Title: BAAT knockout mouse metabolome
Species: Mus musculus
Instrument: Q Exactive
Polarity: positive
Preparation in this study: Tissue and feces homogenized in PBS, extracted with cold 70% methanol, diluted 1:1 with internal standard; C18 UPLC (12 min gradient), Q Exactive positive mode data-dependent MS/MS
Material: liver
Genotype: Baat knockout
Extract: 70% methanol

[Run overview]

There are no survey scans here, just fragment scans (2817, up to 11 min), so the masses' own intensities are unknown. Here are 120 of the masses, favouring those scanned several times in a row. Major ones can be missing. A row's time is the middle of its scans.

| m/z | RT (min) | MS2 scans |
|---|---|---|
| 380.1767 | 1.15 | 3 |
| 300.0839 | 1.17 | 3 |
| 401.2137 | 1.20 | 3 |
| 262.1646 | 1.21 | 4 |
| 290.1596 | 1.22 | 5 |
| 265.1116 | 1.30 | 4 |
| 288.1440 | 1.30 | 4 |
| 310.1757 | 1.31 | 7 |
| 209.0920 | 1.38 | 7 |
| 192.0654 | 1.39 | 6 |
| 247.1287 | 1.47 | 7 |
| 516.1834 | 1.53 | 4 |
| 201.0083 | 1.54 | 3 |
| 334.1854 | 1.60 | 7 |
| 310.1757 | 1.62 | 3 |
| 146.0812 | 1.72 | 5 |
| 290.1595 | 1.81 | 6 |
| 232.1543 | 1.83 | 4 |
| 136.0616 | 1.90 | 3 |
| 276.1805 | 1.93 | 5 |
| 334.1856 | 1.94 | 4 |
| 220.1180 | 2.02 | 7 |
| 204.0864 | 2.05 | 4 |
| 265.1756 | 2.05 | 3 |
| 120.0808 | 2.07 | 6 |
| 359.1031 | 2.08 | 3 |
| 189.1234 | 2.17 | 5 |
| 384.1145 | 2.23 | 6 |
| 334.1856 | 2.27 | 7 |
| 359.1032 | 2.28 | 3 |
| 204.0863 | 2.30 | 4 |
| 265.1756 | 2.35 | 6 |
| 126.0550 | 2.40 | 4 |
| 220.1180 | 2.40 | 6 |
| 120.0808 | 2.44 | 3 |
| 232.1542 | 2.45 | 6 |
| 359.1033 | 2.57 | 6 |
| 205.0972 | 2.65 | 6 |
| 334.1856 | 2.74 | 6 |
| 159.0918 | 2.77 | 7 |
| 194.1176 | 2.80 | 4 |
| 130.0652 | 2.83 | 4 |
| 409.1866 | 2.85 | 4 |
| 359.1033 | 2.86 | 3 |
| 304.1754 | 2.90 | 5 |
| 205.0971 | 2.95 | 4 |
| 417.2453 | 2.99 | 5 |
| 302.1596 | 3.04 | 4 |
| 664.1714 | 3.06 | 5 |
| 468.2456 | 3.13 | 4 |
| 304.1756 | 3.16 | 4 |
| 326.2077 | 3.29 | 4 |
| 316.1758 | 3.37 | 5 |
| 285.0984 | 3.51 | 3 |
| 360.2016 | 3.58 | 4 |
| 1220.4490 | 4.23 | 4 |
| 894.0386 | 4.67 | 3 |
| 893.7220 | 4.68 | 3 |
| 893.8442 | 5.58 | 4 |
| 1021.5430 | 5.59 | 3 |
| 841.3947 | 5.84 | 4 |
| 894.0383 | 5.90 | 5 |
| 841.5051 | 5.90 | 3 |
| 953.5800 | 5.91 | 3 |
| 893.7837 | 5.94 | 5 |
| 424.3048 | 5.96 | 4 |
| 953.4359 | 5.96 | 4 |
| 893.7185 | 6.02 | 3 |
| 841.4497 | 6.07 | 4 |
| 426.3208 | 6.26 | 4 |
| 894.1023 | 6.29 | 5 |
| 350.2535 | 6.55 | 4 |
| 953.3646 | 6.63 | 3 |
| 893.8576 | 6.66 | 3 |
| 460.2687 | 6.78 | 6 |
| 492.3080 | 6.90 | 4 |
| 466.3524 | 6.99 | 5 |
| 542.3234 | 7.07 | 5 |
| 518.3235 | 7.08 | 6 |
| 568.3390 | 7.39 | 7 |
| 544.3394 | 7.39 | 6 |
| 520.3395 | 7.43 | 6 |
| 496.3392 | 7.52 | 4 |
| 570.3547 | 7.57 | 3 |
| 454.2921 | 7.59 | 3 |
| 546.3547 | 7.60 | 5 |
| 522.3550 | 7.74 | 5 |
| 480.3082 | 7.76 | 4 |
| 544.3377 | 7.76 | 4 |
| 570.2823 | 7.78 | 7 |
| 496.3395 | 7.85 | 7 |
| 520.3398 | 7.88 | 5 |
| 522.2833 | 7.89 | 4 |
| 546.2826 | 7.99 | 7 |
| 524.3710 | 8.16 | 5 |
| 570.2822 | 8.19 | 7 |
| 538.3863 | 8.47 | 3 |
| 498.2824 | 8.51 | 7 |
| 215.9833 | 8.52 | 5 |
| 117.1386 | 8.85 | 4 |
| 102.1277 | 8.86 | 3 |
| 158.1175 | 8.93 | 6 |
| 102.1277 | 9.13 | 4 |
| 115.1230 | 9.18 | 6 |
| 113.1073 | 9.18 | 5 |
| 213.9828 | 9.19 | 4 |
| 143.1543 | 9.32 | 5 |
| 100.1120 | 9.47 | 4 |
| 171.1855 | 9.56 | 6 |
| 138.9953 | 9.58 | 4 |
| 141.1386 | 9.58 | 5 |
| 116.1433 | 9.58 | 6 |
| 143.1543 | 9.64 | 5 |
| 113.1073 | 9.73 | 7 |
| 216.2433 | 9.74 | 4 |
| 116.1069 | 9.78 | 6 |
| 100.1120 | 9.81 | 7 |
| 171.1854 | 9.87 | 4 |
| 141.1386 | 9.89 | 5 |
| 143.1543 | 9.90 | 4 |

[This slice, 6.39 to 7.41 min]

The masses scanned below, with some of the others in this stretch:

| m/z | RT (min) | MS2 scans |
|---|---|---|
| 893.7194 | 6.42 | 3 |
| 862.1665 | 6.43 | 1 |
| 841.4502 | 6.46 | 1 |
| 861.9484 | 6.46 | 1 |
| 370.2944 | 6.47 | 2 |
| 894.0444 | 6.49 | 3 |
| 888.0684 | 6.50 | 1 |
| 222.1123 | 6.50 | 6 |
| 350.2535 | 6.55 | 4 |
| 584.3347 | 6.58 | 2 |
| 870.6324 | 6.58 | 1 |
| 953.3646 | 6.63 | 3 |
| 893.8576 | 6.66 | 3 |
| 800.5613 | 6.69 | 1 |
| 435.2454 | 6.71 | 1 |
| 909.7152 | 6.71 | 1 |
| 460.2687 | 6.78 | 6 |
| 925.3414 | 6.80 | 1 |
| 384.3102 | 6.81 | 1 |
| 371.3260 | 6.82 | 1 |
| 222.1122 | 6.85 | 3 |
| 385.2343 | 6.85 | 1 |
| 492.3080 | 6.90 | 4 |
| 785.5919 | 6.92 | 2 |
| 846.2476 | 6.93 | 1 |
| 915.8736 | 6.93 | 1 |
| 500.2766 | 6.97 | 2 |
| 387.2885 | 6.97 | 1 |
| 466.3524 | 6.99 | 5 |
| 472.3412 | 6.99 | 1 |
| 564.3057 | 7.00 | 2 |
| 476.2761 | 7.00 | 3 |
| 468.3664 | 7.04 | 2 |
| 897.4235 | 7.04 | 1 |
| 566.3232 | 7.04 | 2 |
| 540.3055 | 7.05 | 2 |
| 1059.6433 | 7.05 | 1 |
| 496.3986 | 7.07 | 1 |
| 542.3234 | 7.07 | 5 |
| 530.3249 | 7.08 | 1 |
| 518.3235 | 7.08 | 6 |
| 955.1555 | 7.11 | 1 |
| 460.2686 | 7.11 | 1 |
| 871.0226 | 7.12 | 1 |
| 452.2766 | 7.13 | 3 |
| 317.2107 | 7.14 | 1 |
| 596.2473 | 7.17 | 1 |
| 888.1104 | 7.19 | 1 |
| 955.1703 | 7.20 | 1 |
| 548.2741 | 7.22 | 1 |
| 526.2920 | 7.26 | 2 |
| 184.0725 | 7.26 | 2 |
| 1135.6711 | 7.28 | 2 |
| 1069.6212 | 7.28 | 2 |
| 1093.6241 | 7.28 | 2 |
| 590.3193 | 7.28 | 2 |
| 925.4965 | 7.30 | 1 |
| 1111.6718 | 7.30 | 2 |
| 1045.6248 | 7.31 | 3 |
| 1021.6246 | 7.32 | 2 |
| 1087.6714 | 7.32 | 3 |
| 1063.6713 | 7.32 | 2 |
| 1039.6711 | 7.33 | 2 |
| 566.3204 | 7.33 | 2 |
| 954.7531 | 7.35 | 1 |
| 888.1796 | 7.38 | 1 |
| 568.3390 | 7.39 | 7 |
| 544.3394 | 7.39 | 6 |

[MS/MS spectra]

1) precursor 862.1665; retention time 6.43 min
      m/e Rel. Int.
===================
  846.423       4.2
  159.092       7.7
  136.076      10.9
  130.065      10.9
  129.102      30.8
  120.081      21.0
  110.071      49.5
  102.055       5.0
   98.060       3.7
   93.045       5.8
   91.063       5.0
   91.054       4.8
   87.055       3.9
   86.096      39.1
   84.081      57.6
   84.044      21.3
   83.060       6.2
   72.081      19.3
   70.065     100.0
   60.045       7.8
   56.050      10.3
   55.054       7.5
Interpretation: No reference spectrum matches. No confident formula. By mass alone: 159.092 C10H11N2+, 130.065 C9H8N+, 110.071 C5H8N3+, 102.055 C4H8NO2+, 93.045 C5H5N2+, 86.096 C5H12N+, 84.081 C5H10N+, 84.044 C4H6NO+, 83.060 C4H7N2+, 72.081 C4H10N+, 70.065 C4H8N+, 60.045 C2H6NO+, 56.050 C3H6N+, 55.054 C4H7+. Commonly read as 110.071 (histidine immonium), 86.096 (leucine or isoleucine immonium), 84.081 (lysine or pipecolate immonium), though other structures fit.

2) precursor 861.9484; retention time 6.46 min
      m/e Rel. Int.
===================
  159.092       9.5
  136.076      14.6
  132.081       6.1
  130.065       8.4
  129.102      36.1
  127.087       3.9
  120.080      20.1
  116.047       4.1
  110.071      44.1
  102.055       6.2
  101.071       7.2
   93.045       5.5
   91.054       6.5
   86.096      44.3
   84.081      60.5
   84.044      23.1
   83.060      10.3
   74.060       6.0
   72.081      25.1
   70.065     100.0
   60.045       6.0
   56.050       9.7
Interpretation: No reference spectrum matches. No confident formula. By mass alone: 159.092 C10H11N2+, 132.081 C9H10N+, 130.065 C9H8N+, 110.071 C5H8N3+, 102.055 C4H8NO2+, 101.071 C4H9N2O+, 93.045 C5H5N2+, 91.054 C7H7+, 86.096 C5H12N+, 84.081 C5H10N+, 84.044 C4H6NO+, 83.060 C4H7N2+, 74.060 C3H8NO+, 72.081 C4H10N+, 70.065 C4H8N+, 60.045 C2H6NO+, 56.050 C3H6N+. Commonly read as 110.071 (histidine immonium), 86.096 (leucine or isoleucine immonium), 84.081 (lysine or pipecolate immonium), though other structures fit.

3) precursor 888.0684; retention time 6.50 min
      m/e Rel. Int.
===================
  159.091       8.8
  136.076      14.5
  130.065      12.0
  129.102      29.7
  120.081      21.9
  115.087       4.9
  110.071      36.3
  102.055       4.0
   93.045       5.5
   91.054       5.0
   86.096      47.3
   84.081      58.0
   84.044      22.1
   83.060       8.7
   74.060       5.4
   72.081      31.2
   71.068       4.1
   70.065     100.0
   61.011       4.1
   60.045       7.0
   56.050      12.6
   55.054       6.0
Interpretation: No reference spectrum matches. No confident formula. By mass alone: 159.091 C10H11N2+, 130.065 C9H8N+, 110.071 C5H8N3+, 93.045 C5H5N2+, 91.054 C7H7+, 86.096 C5H12N+, 84.081 C5H10N+, 84.044 C4H6NO+, 83.060 C4H7N2+, 74.060 C3H8NO+, 72.081 C4H10N+, 70.065 C4H8N+, 60.045 C2H6NO+, 56.050 C3H6N+, 55.054 C4H7+. Commonly read as 110.071 (histidine immonium), 86.096 (leucine or isoleucine immonium), 84.081 (lysine or pipecolate immonium), though other structures fit.

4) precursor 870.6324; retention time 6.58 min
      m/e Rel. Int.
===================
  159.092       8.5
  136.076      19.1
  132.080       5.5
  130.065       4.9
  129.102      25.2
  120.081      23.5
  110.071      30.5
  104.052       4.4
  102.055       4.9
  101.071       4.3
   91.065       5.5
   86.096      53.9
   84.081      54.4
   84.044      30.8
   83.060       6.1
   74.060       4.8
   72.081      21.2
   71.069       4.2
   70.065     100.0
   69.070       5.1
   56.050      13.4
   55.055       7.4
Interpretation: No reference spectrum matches. No confident formula. By mass alone: 159.092 C10H11N2+, 132.080 C9H10N+, 110.071 C5H8N3+, 86.096 C5H12N+, 84.081 C5H10N+, 84.044 C4H6NO+, 83.060 C4H7N2+, 72.081 C4H10N+, 70.065 C4H8N+, 69.070 C5H9+, 56.050 C3H6N+, 55.055 C4H7+. Commonly read as 110.071 (histidine immonium), 86.096 (leucine or isoleucine immonium), 84.081 (lysine or pipecolate immonium), though other structures fit.

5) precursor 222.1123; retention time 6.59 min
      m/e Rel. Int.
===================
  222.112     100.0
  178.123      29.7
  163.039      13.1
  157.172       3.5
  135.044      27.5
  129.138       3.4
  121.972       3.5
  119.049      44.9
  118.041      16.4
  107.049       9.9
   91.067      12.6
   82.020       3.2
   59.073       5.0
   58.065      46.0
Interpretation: The ion is C12H16NO3+.
Assigned peaks: 58.065: C3H8N+ loss of C9H8O3; 107.049: C7H7O+ loss of C5H9NO2; 118.041: C8H6O+•; 119.049: C8H7O+ loss of C4H9NO2; 135.044: C8H7O2+ loss of C4H9NO; 163.039: C9H7O3+ loss of C3H9N; 178.123: C11H16NO+ loss of CO2; 222.112: C12H16NO3+ (precursor)

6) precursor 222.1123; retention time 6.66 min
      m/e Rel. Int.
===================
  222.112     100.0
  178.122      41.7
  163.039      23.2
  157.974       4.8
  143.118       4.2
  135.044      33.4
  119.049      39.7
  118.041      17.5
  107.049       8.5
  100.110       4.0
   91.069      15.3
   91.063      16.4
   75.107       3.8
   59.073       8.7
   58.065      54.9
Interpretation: The ion is C12H16NO3+.
Assigned peaks: 58.065: C3H8N+ loss of C9H8O3; 107.049: C7H7O+ loss of C5H9NO2; 118.041: C8H6O+•; 119.049: C8H7O+ loss of C4H9NO2; 135.044: C8H7O2+ loss of C4H9NO; 163.039: C9H7O3+ loss of C3H9N; 178.122: C11H16NO+ loss of CO2; 222.112: C12H16NO3+ (precursor)

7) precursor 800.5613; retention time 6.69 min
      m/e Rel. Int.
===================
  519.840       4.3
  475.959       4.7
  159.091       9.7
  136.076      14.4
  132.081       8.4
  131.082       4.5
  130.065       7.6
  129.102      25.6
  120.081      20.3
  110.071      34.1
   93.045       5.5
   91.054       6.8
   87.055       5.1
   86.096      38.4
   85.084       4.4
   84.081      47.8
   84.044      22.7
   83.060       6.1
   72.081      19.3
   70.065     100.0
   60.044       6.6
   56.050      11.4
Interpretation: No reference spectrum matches. No confident formula. By mass alone: 159.091 C10H11N2+, 132.081 C9H10N+, 130.065 C9H8N+, 110.071 C5H8N3+, 93.045 C5H5N2+, 91.054 C7H7+, 87.055 C3H7N2O+, 86.096 C5H12N+, 84.081 C5H10N+, 84.044 C4H6NO+, 83.060 C4H7N2+, 72.081 C4H10N+, 70.065 C4H8N+, 60.044 C2H6NO+, 56.050 C3H6N+. Commonly read as 110.071 (histidine immonium), 86.096 (leucine or isoleucine immonium), 84.081 (lysine or pipecolate immonium), though other structures fit.

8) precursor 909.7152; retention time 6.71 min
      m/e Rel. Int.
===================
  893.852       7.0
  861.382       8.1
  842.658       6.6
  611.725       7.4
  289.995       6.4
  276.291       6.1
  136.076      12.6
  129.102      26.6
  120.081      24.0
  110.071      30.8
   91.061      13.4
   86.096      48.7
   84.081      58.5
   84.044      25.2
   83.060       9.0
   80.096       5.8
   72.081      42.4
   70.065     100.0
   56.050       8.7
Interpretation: Probably CAR 18:0;O, C25H49NO5, as [2M+Na]+. Another ion of the same compound would help confirm this.
Assigned peaks: 56.050: C3H6N+; 70.065: C4H8N+; 72.081: C4H10N+; 83.060: C4H7N2+; 84.044: C4H6NO+; 84.081: C5H10N+; 86.096: C5H12N+

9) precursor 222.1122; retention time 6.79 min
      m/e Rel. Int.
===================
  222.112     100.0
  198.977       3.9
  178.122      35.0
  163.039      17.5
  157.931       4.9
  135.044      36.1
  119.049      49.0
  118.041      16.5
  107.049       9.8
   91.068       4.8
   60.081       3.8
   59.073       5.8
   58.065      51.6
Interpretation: The ion is C12H16NO3+.
Assigned peaks: 58.065: C3H8N+ loss of C9H8O3; 60.081: C3H10N+ loss of C9H6O3; 107.049: C7H7O+ loss of C5H9NO2; 118.041: C8H6O+•; 119.049: C8H7O+ loss of C4H9NO2; 135.044: C8H7O2+ loss of C4H9NO; 163.039: C9H7O3+ loss of C3H9N; 178.122: C11H16NO+ loss of CO2; 222.112: C12H16NO3+ (precursor)

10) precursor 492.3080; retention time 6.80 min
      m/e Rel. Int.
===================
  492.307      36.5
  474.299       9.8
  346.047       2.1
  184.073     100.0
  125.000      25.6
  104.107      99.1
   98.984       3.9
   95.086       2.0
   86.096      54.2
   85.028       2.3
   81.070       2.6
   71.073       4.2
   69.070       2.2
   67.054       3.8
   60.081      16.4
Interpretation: Fragments are those of a lysophosphatidylcholine. Mass fits LPC 16:2, C24H46NO7P, as [M+H]+.
Assigned peaks: 60.081: C3H10N+; 86.096: C5H12N+; 104.107: C5H14NO+; 125.000: C2H6O4P+; 184.073: C5H15NO4P+; 474.299: C24H45NO6P+ loss of H2O; 492.307: C24H47NO7P+ (precursor)

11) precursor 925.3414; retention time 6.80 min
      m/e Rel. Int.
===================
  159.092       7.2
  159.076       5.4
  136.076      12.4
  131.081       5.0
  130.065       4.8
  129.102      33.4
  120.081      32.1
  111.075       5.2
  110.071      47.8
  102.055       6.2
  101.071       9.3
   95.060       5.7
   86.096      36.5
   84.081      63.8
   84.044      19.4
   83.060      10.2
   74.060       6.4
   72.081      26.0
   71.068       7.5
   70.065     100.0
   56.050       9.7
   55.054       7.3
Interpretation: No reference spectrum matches. No confident formula. By mass alone: 159.092 C10H11N2+, 110.071 C5H8N3+, 102.055 C4H8NO2+, 101.071 C4H9N2O+, 95.060 C5H7N2+, 86.096 C5H12N+, 84.081 C5H10N+, 84.044 C4H6NO+, 83.060 C4H7N2+, 74.060 C3H8NO+, 72.081 C4H10N+, 70.065 C4H8N+, 56.050 C3H6N+, 55.054 C4H7+. Commonly read as 110.071 (histidine immonium), 86.096 (leucine or isoleucine immonium), 84.081 (lysine or pipecolate immonium), though other structures fit.

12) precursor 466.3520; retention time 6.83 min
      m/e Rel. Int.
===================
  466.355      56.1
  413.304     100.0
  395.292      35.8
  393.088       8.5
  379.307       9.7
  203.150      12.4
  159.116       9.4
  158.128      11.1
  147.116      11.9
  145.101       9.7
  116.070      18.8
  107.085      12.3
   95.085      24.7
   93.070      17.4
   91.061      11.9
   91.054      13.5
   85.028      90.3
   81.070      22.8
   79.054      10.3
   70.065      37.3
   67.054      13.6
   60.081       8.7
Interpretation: Fragments are those of a acylcarnitine. Mass fits CAR 20:3;O, C27H47NO5, as [M+H]+. Only the carbons, unsaturation and extra oxygens of the chain are known.
Assigned peaks: 60.081: C3H10N+; 67.054: C5H7+; 70.065: C4H8N+; 79.054: C6H7+; 81.070: C6H9+; 85.028: C4H5O2+; 91.054: C7H7+; 93.070: C7H9+; 95.085: C7H11+; 107.085: C8H11+; 116.070: C5H10NO2+; 145.101: C11H13+; 147.116: C11H15+; 159.116: C12H15+; 395.292: C27H39O2+; 413.304: C27H41O3+ loss of 2 H2O + NH3; 466.355: C27H48NO5+ (precursor)

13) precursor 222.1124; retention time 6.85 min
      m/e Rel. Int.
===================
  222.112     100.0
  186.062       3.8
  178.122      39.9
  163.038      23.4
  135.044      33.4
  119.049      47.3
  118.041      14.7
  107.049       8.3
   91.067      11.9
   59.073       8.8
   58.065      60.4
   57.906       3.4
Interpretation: The ion is C12H16NO3+.
Assigned peaks: 58.065: C3H8N+ loss of C9H8O3; 107.049: C7H7O+ loss of C5H9NO2; 118.041: C8H6O+•; 119.049: C8H7O+ loss of C4H9NO2; 135.044: C8H7O2+ loss of C4H9NO; 163.038: C9H7O3+ loss of C3H9N; 178.122: C11H16NO+ loss of CO2; 222.112: C12H16NO3+ (precursor)

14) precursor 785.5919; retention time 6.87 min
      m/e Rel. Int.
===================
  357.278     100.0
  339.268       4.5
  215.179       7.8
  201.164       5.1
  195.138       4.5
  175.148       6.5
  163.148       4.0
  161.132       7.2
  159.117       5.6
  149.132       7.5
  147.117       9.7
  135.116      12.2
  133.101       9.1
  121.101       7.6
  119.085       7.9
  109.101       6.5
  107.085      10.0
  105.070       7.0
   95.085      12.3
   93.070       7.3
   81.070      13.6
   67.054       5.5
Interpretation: The ion is C48H81O8+. Likely class: Steroids and steroid derivatives.
Assigned peaks: 67.054: C5H7+; 81.070: C6H9+; 93.070: C7H9+; 95.085: C7H11+; 105.070: C8H9+; 107.085: C8H11+; 109.101: C8H13+; 119.085: C9H11+; 121.101: C9H13+; 133.101: C10H13+; 135.116: C10H15+; 147.117: C11H15+; 149.132: C11H17+; 159.117: C12H15+; 161.132: C12H17+; 175.148: C13H19+; 195.138: C12H19O2+; 201.164: C15H21+; 215.179: C16H23+; 339.268: C24H35O+; 357.278: C24H37O2+

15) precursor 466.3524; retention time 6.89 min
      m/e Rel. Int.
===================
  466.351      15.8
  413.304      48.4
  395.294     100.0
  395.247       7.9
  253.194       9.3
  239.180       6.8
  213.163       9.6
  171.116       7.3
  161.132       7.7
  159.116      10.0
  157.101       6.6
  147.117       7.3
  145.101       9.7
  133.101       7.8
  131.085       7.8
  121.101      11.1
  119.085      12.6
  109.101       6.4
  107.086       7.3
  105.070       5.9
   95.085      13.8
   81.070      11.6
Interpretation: The ion is C27H48NO5+. Likely class: Steroids and steroid derivatives.
Assigned peaks: 81.070: C6H9+; 95.085: C7H11+; 105.070: C8H9+; 107.086: C8H11+; 109.101: C8H13+; 119.085: C9H11+; 121.101: C9H13+; 131.085: C10H11+; 133.101: C10H13+; 145.101: C11H13+; 147.117: C11H15+; 157.101: C12H13+; 159.116: C12H15+; 161.132: C12H17+; 171.116: C13H15+; 213.163: C16H21+; 239.180: C18H23+; 253.194: C19H25+; 395.294: C27H39O2+; 413.304: C27H41O3+ loss of 2 H2O + NH3; 466.351: C27H48NO5+ (precursor)

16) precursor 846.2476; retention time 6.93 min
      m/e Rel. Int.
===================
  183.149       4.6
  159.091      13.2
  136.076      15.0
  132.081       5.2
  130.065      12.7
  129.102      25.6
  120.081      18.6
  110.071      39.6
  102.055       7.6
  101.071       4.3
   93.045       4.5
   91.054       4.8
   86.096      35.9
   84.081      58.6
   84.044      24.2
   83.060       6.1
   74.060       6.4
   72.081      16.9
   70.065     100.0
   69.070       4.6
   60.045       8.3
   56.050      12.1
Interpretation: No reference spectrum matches. No confident formula. By mass alone: 159.091 C10H11N2+, 132.081 C9H10N+, 130.065 C9H8N+, 110.071 C5H8N3+, 102.055 C4H8NO2+, 86.096 C5H12N+, 84.081 C5H10N+, 84.044 C4H6NO+, 83.060 C4H7N2+, 74.060 C3H8NO+, 72.081 C4H10N+, 70.065 C4H8N+, 60.045 C2H6NO+, 56.050 C3H6N+. Commonly read as 110.071 (histidine immonium), 86.096 (leucine or isoleucine immonium), 84.081 (lysine or pipecolate immonium), though other structures fit.

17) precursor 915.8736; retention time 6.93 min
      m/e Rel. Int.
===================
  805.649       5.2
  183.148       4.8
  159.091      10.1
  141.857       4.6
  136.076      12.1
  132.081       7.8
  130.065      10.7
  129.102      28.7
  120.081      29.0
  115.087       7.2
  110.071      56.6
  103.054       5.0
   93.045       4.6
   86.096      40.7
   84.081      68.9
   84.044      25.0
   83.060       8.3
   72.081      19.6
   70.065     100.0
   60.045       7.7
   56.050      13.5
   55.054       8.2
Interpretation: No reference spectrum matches. No confident formula. By mass alone: 159.091 C10H11N2+, 132.081 C9H10N+, 130.065 C9H8N+, 115.087 C5H11N2O+, 110.071 C5H8N3+, 103.054 C8H7+, 86.096 C5H12N+, 84.081 C5H10N+, 84.044 C4H6NO+, 83.060 C4H7N2+, 72.081 C4H10N+, 70.065 C4H8N+, 60.045 C2H6NO+, 56.050 C3H6N+, 55.054 C4H7+. Commonly read as 110.071 (histidine immonium), 86.096 (leucine or isoleucine immonium), 84.081 (lysine or pipecolate immonium), though other structures fit.

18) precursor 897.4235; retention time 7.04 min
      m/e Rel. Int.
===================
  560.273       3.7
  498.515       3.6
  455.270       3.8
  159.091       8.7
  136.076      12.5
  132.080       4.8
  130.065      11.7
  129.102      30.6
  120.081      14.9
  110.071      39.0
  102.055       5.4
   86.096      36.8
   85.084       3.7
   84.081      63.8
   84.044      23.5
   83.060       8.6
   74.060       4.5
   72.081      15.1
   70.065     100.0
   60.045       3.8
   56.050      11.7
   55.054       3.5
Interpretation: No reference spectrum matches. No confident formula. By mass alone: 159.091 C10H11N2+, 130.065 C9H8N+, 110.071 C5H8N3+, 102.055 C4H8NO2+, 86.096 C5H12N+, 84.081 C5H10N+, 84.044 C4H6NO+, 83.060 C4H7N2+, 72.081 C4H10N+, 70.065 C4H8N+, 56.050 C3H6N+. Commonly read as 110.071 (histidine immonium), 86.096 (leucine or isoleucine immonium), 84.081 (lysine or pipecolate immonium), though other structures fit.

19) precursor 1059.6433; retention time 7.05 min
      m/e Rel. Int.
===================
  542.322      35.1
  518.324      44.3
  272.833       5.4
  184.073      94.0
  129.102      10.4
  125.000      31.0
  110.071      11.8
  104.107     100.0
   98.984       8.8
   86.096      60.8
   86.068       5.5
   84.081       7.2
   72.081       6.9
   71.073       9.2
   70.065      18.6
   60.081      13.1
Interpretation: Tentatively the lipid LPC 19:4 (C27H48NO7P, [2M+H]+). Another ion of the same compound would help confirm this.
Assigned peaks: 60.081: C3H10N+; 70.065: C4H8N+; 72.081: C4H10N+; 84.081: C5H10N+; 86.096: C5H12N+; 98.984: H4O4P+; 104.107: C5H14NO+; 125.000: C2H6O4P+; 184.073: C5H15NO4P+

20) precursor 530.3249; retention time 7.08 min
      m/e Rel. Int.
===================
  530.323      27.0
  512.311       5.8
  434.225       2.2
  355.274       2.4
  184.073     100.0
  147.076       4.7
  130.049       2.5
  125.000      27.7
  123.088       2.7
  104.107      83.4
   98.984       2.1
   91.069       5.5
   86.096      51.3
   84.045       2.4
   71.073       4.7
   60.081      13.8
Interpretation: Appears at about the same time as scan 19, and the two masses fit one molecule, C27H48NO7P, as [2M+H]+ there and [M+H]+ here. Fragments are those of a lysophosphatidylcholine. Mass fits LPC 19:4, C27H48NO7P, as [M+H]+. The chain is known only by its carbons and double bonds.
Assigned peaks: 60.081: C3H10N+; 86.096: C5H12N+; 104.107: C5H14NO+; 125.000: C2H6O4P+; 184.073: C5H15NO4P+; 512.311: C27H47NO6P+ loss of H2O; 530.323: C27H49NO7P+ (precursor)

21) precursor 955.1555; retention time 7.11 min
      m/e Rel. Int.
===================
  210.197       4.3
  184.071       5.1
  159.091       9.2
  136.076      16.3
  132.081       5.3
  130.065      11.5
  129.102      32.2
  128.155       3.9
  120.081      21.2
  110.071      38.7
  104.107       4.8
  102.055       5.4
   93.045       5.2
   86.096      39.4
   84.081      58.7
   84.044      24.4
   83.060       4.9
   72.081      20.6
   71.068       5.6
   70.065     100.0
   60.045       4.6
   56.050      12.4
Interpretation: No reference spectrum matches. No confident formula. By mass alone: 159.091 C10H11N2+, 132.081 C9H10N+, 130.065 C9H8N+, 110.071 C5H8N3+, 102.055 C4H8NO2+, 93.045 C5H5N2+, 86.096 C5H12N+, 84.081 C5H10N+, 84.044 C4H6NO+, 72.081 C4H10N+, 70.065 C4H8N+, 56.050 C3H6N+. Commonly read as 110.071 (histidine immonium), 84.081 (lysine or pipecolate immonium), 84.044 (glutamate or glutamine fragment), though other structures fit.

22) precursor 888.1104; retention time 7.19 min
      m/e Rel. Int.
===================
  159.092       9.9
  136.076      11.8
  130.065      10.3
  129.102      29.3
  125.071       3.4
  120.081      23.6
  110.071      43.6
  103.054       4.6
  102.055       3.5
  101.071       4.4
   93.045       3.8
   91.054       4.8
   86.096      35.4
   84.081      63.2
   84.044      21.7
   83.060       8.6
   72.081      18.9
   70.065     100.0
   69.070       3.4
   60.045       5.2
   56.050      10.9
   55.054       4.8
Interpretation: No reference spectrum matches. No confident formula. By mass alone: 159.092 C10H11N2+, 130.065 C9H8N+, 110.071 C5H8N3+, 86.096 C5H12N+, 84.081 C5H10N+, 84.044 C4H6NO+, 83.060 C4H7N2+, 72.081 C4H10N+, 70.065 C4H8N+, 60.045 C2H6NO+, 56.050 C3H6N+. Commonly read as 110.071 (histidine immonium), 86.096 (leucine or isoleucine immonium), 84.081 (lysine or pipecolate immonium), though other structures fit.

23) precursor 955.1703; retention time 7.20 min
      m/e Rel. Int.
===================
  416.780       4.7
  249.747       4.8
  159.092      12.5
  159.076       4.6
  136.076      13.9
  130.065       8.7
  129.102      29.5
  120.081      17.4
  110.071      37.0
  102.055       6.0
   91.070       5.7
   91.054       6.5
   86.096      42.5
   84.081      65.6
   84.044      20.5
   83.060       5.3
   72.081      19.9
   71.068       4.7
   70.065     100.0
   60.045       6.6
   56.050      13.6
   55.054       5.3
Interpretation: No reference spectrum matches. No confident formula. By mass alone: 159.092 C10H11N2+, 130.065 C9H8N+, 110.071 C5H8N3+, 102.055 C4H8NO2+, 91.054 C7H7+, 86.096 C5H12N+, 84.081 C5H10N+, 84.044 C4H6NO+, 83.060 C4H7N2+, 72.081 C4H10N+, 70.065 C4H8N+, 60.045 C2H6NO+, 56.050 C3H6N+, 55.054 C4H7+. Commonly read as 110.071 (histidine immonium), 86.096 (leucine or isoleucine immonium), 84.081 (lysine or pipecolate immonium), though other structures fit.

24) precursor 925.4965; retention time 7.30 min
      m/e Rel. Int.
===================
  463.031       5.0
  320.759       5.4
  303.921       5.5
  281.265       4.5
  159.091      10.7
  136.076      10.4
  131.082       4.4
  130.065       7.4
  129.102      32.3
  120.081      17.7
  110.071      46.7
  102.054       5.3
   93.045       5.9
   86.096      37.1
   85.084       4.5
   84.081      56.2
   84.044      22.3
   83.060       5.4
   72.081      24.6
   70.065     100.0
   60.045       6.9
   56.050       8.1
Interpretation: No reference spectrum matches. No confident formula. By mass alone: 159.091 C10H11N2+, 130.065 C9H8N+, 110.071 C5H8N3+, 102.054 C4H8NO2+, 93.045 C5H5N2+, 86.096 C5H12N+, 84.081 C5H10N+, 84.044 C4H6NO+, 83.060 C4H7N2+, 72.081 C4H10N+, 70.065 C4H8N+, 60.045 C2H6NO+, 56.050 C3H6N+. Commonly read as 110.071 (histidine immonium), 86.096 (leucine or isoleucine immonium), 84.081 (lysine or pipecolate immonium), though other structures fit.

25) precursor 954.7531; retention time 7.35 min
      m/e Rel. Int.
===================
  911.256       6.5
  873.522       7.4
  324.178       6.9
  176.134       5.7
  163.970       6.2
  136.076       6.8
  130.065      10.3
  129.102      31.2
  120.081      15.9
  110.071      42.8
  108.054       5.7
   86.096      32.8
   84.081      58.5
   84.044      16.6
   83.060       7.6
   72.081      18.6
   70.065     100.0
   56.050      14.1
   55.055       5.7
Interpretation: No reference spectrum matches. No confident formula. By mass alone: 130.065 C9H8N+, 86.096 C5H12N+, 84.081 C5H10N+, 84.044 C4H6NO+, 83.060 C4H7N2+, 72.081 C4H10N+, 70.065 C4H8N+, 56.050 C3H6N+, 55.055 C4H7+. Commonly read as 86.096 (leucine or isoleucine immonium), 84.081 (lysine or pipecolate immonium), 84.044 (glutamate or glutamine fragment), though other structures fit.

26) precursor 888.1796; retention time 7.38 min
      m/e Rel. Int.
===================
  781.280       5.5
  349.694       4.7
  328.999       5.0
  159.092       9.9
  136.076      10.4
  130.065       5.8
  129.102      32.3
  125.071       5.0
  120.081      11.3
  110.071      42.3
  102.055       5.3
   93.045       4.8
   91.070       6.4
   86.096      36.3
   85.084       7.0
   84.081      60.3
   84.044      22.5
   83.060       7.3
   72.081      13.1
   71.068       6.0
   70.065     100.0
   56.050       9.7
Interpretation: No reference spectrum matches. No confident formula. By mass alone: 159.092 C10H11N2+, 130.065 C9H8N+, 125.071 C6H9N2O+, 110.071 C5H8N3+, 102.055 C4H8NO2+, 86.096 C5H12N+, 84.081 C5H10N+, 84.044 C4H6NO+, 83.060 C4H7N2+, 72.081 C4H10N+, 70.065 C4H8N+, 56.050 C3H6N+. Commonly read as 110.071 (histidine immonium), 86.096 (leucine or isoleucine immonium), 84.081 (lysine or pipecolate immonium), though other structures fit.

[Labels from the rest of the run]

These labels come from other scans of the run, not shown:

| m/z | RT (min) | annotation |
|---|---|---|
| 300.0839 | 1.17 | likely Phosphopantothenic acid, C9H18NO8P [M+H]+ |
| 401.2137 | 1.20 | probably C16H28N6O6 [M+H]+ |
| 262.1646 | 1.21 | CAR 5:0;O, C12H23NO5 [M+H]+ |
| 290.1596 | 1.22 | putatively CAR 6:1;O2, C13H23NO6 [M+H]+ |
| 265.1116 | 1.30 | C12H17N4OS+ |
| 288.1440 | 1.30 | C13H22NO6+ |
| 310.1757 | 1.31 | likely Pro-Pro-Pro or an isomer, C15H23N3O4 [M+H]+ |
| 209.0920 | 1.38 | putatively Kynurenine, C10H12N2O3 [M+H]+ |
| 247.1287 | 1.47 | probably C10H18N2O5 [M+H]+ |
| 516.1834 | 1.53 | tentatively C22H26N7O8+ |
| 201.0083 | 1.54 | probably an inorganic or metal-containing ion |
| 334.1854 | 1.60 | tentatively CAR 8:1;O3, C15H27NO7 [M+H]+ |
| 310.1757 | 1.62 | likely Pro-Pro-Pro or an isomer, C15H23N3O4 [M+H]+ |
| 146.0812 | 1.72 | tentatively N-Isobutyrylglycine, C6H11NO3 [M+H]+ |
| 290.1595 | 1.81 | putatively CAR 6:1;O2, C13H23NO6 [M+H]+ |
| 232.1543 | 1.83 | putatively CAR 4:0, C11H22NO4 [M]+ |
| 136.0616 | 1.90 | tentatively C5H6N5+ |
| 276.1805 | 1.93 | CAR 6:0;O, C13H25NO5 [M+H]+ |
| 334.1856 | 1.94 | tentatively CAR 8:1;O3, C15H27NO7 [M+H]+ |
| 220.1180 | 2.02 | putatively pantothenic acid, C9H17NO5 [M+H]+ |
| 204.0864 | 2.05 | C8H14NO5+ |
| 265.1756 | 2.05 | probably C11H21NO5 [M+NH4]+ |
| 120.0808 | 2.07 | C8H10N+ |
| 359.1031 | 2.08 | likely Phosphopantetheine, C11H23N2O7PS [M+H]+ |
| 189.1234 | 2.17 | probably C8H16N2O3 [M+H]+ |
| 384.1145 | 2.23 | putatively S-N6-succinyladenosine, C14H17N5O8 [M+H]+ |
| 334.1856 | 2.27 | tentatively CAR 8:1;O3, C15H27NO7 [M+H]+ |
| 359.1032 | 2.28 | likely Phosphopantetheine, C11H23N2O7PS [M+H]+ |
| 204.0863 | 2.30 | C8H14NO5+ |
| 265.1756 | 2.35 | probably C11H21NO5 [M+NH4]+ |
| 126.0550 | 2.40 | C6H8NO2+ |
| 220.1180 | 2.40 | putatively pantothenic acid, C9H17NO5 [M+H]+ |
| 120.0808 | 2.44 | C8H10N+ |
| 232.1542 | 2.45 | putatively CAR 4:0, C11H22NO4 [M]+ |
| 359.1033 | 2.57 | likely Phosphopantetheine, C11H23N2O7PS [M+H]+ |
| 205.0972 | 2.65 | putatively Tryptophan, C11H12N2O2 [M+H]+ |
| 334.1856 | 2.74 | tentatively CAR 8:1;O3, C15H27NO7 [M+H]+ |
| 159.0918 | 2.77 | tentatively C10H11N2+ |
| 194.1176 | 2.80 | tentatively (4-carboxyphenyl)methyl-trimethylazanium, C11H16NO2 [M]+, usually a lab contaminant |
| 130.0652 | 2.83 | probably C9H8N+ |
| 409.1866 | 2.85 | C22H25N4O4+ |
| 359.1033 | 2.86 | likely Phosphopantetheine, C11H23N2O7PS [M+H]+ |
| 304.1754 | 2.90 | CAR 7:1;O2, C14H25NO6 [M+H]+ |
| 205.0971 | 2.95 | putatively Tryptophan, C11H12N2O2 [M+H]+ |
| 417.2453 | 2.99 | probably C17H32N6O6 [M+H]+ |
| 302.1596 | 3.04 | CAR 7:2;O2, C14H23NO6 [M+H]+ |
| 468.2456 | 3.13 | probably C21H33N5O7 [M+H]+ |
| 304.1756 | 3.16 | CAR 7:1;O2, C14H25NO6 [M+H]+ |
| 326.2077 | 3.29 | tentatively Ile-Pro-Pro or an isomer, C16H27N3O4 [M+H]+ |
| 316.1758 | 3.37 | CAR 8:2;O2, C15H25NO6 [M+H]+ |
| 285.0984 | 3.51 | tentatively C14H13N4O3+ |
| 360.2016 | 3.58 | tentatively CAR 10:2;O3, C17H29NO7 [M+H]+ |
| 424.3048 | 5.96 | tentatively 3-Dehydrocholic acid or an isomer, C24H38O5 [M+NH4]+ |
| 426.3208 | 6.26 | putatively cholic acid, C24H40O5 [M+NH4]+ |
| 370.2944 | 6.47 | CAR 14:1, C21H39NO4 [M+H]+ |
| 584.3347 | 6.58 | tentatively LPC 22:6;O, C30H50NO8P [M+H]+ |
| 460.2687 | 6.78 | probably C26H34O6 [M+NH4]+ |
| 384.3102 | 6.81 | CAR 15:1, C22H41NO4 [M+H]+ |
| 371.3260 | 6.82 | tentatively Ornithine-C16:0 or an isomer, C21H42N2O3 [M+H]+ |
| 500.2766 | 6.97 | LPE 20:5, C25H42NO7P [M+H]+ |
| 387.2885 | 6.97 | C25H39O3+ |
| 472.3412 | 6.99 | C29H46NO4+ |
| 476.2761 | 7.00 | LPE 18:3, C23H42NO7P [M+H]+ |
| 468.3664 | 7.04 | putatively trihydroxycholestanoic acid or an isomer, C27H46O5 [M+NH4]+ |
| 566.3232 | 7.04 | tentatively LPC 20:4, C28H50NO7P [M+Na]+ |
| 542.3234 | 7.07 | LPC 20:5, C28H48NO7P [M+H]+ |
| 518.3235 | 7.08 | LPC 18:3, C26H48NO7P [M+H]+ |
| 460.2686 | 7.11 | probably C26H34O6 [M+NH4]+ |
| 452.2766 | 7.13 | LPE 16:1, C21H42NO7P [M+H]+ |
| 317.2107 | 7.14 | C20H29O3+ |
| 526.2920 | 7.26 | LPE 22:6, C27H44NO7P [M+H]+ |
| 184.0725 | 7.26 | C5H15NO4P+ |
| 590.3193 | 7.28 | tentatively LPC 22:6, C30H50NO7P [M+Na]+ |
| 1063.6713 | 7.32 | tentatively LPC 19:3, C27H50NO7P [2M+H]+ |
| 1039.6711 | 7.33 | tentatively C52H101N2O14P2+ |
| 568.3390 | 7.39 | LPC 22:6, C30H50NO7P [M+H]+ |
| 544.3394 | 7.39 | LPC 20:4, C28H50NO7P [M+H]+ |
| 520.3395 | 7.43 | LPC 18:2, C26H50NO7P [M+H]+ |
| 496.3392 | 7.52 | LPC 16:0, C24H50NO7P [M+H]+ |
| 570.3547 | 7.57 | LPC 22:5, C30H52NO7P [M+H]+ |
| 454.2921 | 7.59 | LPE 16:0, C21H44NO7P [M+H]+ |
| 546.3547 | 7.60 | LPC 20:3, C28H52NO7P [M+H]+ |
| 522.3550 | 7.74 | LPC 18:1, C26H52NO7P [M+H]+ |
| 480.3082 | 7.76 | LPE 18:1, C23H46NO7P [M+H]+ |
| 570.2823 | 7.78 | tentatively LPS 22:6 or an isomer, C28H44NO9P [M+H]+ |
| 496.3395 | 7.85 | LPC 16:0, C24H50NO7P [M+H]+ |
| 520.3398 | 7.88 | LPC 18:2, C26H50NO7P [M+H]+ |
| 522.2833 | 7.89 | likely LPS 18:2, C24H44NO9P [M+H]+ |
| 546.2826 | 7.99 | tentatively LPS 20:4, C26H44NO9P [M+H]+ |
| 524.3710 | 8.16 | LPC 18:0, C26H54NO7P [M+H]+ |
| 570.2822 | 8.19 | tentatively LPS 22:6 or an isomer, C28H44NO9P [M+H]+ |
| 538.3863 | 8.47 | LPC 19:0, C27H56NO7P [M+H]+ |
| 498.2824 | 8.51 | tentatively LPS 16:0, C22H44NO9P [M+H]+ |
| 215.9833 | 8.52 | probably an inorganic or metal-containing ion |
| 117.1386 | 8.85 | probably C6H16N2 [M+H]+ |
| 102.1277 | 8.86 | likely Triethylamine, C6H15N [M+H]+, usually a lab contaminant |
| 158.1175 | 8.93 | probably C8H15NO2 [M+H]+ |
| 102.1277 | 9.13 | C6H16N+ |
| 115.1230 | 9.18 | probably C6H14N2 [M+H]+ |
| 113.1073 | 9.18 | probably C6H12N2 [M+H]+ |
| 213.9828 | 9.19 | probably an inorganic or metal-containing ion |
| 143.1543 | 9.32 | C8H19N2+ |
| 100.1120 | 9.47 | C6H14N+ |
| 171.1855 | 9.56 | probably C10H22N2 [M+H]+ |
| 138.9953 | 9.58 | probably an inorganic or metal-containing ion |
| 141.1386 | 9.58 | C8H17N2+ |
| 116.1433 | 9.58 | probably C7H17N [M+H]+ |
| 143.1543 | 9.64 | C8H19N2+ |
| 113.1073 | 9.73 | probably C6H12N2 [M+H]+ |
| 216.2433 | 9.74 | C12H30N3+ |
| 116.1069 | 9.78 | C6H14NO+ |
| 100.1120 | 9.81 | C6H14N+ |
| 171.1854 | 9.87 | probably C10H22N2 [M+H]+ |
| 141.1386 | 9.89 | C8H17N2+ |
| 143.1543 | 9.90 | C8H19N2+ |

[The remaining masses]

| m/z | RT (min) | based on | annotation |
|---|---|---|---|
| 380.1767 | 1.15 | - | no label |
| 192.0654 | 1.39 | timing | probably [M+H-NH3]+ of the molecule that gives 209.0920 (putatively Kynurenine) |
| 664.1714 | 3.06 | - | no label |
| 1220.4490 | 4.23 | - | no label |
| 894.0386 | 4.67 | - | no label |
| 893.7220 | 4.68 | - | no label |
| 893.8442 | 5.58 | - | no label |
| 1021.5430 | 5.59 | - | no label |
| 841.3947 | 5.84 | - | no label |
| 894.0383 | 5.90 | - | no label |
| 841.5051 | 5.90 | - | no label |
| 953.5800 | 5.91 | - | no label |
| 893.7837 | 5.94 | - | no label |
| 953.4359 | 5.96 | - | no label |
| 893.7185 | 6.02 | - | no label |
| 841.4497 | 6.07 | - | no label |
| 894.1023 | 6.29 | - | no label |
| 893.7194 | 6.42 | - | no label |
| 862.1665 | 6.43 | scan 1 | no label |
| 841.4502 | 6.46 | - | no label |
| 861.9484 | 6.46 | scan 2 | no label |
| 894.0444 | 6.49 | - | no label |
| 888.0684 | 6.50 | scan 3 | no label |
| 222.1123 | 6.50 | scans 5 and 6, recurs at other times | C12H16NO3+ (perhaps background, or a peak's tail) |
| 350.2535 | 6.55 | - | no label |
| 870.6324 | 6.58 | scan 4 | no label |
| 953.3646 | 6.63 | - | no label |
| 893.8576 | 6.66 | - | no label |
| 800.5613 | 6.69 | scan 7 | no label |
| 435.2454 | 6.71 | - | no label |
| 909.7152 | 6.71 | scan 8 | likely CAR 18:0;O, C25H49NO5 [2M+Na]+ |
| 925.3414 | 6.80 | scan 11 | no label |
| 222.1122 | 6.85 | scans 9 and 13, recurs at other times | C12H16NO3+ (perhaps background, or a peak's tail) |
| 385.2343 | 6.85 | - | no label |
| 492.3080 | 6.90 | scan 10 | LPC 16:2, C24H46NO7P [M+H]+ |
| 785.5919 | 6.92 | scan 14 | C48H81O8+ |
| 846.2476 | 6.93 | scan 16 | no label |
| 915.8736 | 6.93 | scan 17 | no label |
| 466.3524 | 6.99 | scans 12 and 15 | CAR 20:3;O, C27H47NO5 [M+H]+ |
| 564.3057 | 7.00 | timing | probably [M+Na]+ of the molecule that gives 542.3234 (LPC 20:5) |
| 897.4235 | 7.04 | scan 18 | no label |
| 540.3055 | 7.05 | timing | probably [M+Na]+ of the molecule that gives 518.3235 (LPC 18:3) |
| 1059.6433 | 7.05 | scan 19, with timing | probably [2M+H]+ of the molecule that gives 530.3249 (LPC 19:4) |
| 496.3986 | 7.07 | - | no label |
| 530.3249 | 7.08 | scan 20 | LPC 19:4, C27H48NO7P [M+H]+ |
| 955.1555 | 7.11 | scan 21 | no label |
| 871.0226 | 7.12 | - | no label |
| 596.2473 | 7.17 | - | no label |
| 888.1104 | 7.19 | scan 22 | no label |
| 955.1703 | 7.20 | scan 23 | no label |
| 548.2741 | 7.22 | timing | probably [M+Na]+ of the molecule that gives 526.2920 (LPE 22:6) |
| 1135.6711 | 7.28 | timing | probably [2M+H]+ of the molecule that gives 590.3193 (tentatively LPC 22:6) |
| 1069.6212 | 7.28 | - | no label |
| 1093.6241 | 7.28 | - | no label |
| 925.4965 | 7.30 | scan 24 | no label |
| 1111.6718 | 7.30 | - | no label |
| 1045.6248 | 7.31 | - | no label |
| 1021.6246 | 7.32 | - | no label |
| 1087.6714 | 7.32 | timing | probably [2M+H]+ of the molecule that gives 544.3394 (LPC 20:4) |
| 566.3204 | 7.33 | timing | probably [M+Na]+ of the molecule that gives 544.3394 (LPC 20:4) |
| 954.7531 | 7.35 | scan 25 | no label |
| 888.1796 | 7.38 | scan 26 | no label |
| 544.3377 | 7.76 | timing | probably [M+Na]+ of the molecule that gives 522.3550 (LPC 18:1) |

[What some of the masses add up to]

- At 1.38 min, 2 masses probably come from one molecule, putatively Kynurenine (C10H12N2O3): 209.0920 [M+H]+ and 192.0654 [M+H-NH3]+.
- At 7.07 min, 2 masses probably come from one molecule, LPC 20:5 (C28H48NO7P): 542.3234 [M+H]+ and 564.3057 [M+Na]+.
- At 7.08 min, 2 masses probably come from one molecule, LPC 19:4 (C27H48NO7P): 530.3249 [M+H]+ and 1059.6433 [2M+H]+.
- At 7.08 min, 2 masses probably come from one molecule, LPC 18:3 (C26H48NO7P): 518.3235 [M+H]+ and 540.3055 [M+Na]+.
- At 7.26 min, 2 masses probably come from one molecule, LPE 22:6 (C27H44NO7P): 526.2920 [M+H]+ and 548.2741 [M+Na]+.
- At 7.28 min, 2 masses probably come from one molecule, tentatively LPC 22:6 (C30H50NO7P): 590.3193 [M+Na]+ and 1135.6711 [2M+H]+.
- At 7.39 min, 3 masses probably come from one molecule, LPC 20:4 (C28H50NO7P): 544.3394 [M+H]+, 566.3204 [M+Na]+ and 1087.6714 [2M+H]+.
- At 7.74 min, 2 masses probably come from one molecule, LPC 18:1 (C26H52NO7P): 522.3550 [M+H]+ and 544.3377 [M+Na]+.